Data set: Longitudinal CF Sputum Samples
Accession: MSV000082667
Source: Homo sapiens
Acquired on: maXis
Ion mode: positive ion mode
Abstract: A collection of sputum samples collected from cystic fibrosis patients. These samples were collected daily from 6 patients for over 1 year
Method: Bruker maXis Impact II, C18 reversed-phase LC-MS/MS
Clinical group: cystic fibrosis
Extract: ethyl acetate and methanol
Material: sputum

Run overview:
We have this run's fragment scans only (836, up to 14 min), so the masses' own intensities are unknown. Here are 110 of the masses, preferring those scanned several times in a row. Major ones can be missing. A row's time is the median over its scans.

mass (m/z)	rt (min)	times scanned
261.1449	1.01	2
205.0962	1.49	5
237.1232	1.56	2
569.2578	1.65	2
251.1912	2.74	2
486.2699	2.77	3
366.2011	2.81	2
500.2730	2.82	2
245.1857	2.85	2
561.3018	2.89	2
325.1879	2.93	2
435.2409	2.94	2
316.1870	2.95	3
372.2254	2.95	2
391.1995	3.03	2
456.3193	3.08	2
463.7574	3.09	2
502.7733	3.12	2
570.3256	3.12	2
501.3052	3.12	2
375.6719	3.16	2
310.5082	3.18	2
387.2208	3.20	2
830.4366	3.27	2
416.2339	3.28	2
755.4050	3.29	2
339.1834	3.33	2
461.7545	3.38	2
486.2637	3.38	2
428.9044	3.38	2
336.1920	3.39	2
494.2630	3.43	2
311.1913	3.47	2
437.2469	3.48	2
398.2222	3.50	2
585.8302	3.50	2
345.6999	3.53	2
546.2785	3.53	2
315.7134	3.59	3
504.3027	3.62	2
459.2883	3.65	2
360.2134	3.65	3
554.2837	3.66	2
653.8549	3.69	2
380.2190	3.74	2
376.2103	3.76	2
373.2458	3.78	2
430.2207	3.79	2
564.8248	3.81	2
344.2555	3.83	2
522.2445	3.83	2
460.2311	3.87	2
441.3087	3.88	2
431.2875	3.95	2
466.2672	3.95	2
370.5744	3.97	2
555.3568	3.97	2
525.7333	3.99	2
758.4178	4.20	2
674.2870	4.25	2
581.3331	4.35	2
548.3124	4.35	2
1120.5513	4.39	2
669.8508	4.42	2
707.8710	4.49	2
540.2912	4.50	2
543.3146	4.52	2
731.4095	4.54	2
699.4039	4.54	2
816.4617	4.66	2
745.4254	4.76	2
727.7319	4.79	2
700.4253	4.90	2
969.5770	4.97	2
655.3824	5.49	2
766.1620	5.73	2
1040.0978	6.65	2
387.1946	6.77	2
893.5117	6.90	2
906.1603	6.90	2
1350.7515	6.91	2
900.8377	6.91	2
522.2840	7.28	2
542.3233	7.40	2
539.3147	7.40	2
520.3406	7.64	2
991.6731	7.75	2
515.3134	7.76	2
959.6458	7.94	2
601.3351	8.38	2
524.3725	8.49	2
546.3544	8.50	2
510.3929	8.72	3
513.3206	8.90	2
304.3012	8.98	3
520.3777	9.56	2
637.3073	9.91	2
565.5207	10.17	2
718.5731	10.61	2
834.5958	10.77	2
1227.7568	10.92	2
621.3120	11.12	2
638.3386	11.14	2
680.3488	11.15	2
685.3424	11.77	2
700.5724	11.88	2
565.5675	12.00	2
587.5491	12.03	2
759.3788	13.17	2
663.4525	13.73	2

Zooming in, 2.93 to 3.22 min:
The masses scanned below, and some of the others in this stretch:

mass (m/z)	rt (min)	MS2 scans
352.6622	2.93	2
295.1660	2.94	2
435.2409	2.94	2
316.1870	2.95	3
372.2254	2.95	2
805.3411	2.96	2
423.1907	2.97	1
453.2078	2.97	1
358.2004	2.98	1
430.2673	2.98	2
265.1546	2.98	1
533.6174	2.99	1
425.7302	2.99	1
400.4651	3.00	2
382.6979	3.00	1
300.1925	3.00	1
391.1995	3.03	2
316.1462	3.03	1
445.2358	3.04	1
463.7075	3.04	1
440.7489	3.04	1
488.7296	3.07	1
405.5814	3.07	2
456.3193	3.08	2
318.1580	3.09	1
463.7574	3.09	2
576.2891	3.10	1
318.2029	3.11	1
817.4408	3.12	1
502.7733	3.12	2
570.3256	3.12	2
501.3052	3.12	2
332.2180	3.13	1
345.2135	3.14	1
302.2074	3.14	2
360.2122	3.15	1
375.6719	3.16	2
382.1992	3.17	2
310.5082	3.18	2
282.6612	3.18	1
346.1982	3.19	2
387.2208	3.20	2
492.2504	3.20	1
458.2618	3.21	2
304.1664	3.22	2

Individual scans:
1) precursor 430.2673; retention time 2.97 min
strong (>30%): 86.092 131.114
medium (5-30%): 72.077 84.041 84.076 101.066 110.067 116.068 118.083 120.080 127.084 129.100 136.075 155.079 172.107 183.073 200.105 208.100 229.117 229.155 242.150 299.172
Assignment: Tentative composition C19H36N5O6+. (p = 0.58).
Peak formulas, by exact mass: m/z 242.150 C11H20N3O3+ | m/z 229.155 C11H21N2O3+ | m/z 229.117 C10H17N2O4+ | m/z 200.105 C13H14NO+ | m/z 172.107 C7H14N3O2+

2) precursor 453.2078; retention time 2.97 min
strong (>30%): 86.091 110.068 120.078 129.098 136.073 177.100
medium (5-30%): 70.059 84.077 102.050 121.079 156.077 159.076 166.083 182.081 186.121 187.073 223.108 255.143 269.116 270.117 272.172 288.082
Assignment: Unassigned.

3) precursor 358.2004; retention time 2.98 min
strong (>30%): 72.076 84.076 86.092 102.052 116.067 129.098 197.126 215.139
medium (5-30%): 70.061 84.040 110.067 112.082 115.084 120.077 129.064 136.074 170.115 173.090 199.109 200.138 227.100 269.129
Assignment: Tentative composition C16H28N3O6+. The call may need more than this one scan.

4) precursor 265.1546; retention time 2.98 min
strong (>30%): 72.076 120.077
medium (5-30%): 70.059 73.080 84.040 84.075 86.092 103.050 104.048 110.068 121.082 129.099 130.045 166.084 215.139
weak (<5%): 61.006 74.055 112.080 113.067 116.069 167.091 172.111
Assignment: C14H21N2O3+; most likely C14H20N2O3 as [M+H]+. No structure assigned. Much of the strong signal is not assigned to this ion.

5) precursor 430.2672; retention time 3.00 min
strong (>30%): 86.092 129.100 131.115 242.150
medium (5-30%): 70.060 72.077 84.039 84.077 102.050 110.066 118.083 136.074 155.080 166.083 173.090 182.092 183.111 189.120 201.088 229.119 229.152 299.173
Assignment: Tentative composition C19H36N5O6+. (p = 0.58).
Peak formulas, by exact mass: m/z 242.150 C11H20N3O3+ | m/z 229.119 C10H17N2O4+ | m/z 201.088 C8H13N2O4+ | m/z 182.092 C8H12N3O2+

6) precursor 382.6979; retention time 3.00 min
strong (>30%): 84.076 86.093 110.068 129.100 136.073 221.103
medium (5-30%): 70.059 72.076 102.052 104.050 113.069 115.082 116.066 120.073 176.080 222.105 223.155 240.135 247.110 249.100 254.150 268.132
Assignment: Fragments with one fitting formula: 104.050 C7H6N+.

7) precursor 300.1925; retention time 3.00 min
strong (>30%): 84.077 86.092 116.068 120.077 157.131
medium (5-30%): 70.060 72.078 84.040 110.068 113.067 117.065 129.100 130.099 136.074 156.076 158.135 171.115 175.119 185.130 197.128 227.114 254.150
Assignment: C14H26N3O4+; most likely C14H25N3O4 as [M+H]+. No structure assigned. Much of the strong signal is not assigned to this ion.

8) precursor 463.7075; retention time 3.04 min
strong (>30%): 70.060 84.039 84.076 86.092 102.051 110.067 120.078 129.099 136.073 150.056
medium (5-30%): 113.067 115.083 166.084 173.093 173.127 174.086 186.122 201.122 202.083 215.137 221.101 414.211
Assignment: No annotation.

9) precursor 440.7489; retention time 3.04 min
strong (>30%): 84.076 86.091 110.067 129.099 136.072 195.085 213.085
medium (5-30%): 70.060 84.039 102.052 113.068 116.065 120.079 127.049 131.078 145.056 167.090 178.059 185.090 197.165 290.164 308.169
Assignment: Unknown.

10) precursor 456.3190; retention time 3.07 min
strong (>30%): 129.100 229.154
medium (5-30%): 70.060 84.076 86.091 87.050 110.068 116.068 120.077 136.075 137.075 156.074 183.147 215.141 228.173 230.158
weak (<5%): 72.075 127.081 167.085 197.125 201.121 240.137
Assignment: Tentative composition C22H42N5O5+. (p = 0.68).
Peak formulas, by exact mass: m/z 240.137 C16H18NO+ | m/z 229.154 C11H21N2O3+ | m/z 228.173 C16H22N+ | m/z 197.125 C5H17N4O4+ | m/z 167.085 C13H11+
Ranked candidates for C22H41N5O5 [M+H]+: CC(C)CC(NC(=O)C1CCCN1C(=O)C(NC(=O)C(N)CCCCN)C(C)C)C(=O)O (in silico) (0.05) | CCC(C)C(NC(=O)C1CCCN1C(=O)C(NC(=O)C(N)CCCCN)C(C)C)C(=O)O (in silico) (0.05) | none of these (0.90)

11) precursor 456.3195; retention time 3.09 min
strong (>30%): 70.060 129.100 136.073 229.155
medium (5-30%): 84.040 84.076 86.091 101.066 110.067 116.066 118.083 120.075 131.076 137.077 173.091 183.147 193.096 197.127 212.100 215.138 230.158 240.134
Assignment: Tentative composition C22H42N5O5+. (p = 0.56).
Peak formulas, by exact mass: m/z 240.134 C11H18N3O3+ | m/z 229.155 C11H21N2O3+ | m/z 197.127 C10H17N2O2+ | m/z 193.096 C10H13N2O2+ | m/z 173.091 C7H13N2O3+

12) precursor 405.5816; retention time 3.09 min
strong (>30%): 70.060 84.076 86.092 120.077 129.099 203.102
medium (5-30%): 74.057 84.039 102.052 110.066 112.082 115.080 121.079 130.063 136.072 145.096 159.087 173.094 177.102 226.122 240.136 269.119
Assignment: Fragments with one fitting formula: 145.096 C6H13N2O2+.

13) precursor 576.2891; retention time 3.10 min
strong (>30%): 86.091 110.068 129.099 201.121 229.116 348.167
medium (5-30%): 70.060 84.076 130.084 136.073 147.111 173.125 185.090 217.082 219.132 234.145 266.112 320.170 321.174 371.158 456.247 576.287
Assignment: Fragments with one fitting formula: 147.111 C6H15N2O2+.

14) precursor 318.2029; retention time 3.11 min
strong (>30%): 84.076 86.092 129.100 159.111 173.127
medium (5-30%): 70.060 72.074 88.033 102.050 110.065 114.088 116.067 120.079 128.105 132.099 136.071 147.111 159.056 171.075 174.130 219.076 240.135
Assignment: Ion formula C14H28N3O5+; adduct and structure open. A better scan would help confirm this.

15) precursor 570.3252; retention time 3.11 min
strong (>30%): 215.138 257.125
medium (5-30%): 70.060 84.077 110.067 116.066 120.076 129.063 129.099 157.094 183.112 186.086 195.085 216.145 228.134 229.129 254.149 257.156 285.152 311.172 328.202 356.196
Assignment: Tentative composition C25H44N7O8+. A better scan would help confirm this. (p = 0.73).
Peak formulas, by exact mass: m/z 328.202 C19H26N3O2+ | m/z 257.156 C6H21N6O5+ | m/z 257.125 C10H17N4O4+ | m/z 254.149 C12H20N3O3+ | m/z 229.129 C9H17N4O3+ | m/z 228.134 C10H18N3O3+ | m/z 216.145 C8H18N5O2+ | m/z 195.085 C7H15O6+ | m/z 186.086 C7H12N3O3+ | m/z 183.112 C9H15N2O2+

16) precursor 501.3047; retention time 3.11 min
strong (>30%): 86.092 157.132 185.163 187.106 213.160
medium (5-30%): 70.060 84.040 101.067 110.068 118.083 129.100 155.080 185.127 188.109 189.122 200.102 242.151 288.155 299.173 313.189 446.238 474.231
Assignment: Tentative composition C22H41N6O7+. The call may need more than this one scan. (p = 0.54).
Peak formulas, by exact mass: m/z 313.189 C19H25N2O2+ | m/z 288.155 C12H22N3O5+ | m/z 213.160 C11H21N2O2+ | m/z 200.102 C8H14N3O3+ | m/z 187.106 C8H15N2O3+ | m/z 185.127 C9H17N2O2+

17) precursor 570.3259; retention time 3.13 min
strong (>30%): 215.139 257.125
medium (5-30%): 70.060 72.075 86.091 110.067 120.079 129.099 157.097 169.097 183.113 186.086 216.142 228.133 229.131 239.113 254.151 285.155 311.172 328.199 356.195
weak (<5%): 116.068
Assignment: C25H44N7O8+; most likely C25H43N7O8 as [M+H]+. No structure assigned. (p = 0.72).
Peak formulas, by exact mass: m/z 257.125 C10H17N4O4+ | m/z 228.133 C10H18N3O3+ | m/z 186.086 C7H12N3O3+ | m/z 183.113 C9H15N2O2+ | m/z 169.097 C8H13N2O2+ | m/z 157.097 C7H13N2O2+

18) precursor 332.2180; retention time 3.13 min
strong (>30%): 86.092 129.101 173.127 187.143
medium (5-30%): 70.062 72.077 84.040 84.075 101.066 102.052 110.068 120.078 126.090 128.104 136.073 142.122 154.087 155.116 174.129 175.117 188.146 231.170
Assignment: Tentative composition C15H30N3O5+. A better scan would help confirm this. (p = 0.80).
Peak formulas, by exact mass: m/z 231.170 C11H23N2O3+ | m/z 187.143 C9H19N2O2+ | m/z 173.127 C8H17N2O2+ | m/z 154.087 C8H12NO2+ | m/z 142.122 C8H16NO+ | m/z 126.090 C7H12NO+
Ranked candidates for C15H29N3O5 [M+H]+: Ser-Ile-Ile, CCC(C)C(NC(=O)C(NC(=O)C(N)CO)C(C)CC)C(=O)O (0.15) | Thr-Val-Ile, CCC(C)C(NC(=O)C(NC(=O)C(N)C(C)O)C(C)C)C(=O)O (0.12) | Ser-Leu-Ile, CCC(C)C(NC(=O)C(CC(C)C)NC(=O)C(N)CO)C(=O)O (0.06) | Thr-Val-Leu, CC(C)CC(NC(=O)C(NC(=O)C(N)C(C)O)C(C)C)C(=O)O (0.04) | Ser-Ile-Leu, CCC(C)C(NC(=O)C(N)CO)C(=O)NC(CC(C)C)C(=O)O (0.04) | none of these (0.59)

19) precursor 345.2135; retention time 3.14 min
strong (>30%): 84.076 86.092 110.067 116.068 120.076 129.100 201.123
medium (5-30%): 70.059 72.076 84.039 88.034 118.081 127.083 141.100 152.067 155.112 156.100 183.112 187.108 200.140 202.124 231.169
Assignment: Ion formula C15H29N4O5+; adduct and structure open. A better scan would help confirm this.

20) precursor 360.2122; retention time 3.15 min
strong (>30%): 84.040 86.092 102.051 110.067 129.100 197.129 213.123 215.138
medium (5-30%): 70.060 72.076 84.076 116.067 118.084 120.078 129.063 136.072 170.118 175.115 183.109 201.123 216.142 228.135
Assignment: Ion formula C16H30N3O6+; adduct and structure open. A better scan would help confirm this.

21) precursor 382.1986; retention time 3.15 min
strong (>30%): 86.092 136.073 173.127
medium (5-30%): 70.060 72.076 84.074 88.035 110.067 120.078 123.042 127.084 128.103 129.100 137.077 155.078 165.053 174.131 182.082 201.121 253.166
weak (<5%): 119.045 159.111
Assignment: C16H29N3NaO6+; most likely C16H29N3O6 as [M+Na]+. No structure assigned. This ion alone may not settle the call. (p = 0.74).
Peak formulas, by exact mass: m/z 182.082 C9H12NO3+ | m/z 173.127 C8H17N2O2+ | m/z 159.111 C7H15N2O2+ | m/z 155.078 C5H12N2NaO2+ | m/z 127.084 C4H12N2NaO+ | m/z 123.042 C5H8NaO2+ | m/z 119.045 C3H7N2O3+ | m/z 110.067 C3H9N3Na+

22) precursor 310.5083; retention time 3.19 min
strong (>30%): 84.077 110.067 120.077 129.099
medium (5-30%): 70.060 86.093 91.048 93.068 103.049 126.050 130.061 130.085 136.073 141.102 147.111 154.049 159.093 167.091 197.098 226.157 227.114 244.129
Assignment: Fragments with one fitting formula: 103.049 C3H7N2O2+.

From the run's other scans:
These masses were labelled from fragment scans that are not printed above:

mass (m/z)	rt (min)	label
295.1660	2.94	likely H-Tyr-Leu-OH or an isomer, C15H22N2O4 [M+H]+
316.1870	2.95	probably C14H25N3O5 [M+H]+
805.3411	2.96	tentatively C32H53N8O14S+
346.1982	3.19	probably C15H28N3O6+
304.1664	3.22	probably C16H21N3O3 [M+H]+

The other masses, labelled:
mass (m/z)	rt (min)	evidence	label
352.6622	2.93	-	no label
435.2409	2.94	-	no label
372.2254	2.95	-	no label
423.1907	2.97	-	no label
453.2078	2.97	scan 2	no label
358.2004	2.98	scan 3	tentatively C16H28N3O6+
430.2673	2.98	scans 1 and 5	tentatively C19H36N5O6+
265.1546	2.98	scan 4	probably C14H20N2O3 [M+H]+ (the spectrum may be mixed)
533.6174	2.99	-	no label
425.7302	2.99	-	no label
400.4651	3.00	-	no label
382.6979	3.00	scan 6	no label
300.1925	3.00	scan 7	probably C14H25N3O4 [M+H]+ (the spectrum may be mixed)
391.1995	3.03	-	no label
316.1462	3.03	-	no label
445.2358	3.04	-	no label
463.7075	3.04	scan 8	no label
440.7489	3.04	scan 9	no label
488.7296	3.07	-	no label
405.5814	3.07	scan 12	no label
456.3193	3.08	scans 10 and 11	tentatively C22H42N5O5+
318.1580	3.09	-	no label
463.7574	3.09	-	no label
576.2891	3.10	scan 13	no label
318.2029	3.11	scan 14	probably C14H28N3O5+
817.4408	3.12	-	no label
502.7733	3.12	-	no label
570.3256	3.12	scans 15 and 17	probably C25H43N7O8 [M+H]+
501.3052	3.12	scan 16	tentatively C22H41N6O7+
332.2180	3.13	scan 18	tentatively C15H30N3O5+
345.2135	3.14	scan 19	probably C15H29N4O5+
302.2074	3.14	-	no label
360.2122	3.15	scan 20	probably C16H30N3O6+
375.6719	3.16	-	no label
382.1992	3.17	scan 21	probably C16H29N3O6 [M+Na]+
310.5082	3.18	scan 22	no label
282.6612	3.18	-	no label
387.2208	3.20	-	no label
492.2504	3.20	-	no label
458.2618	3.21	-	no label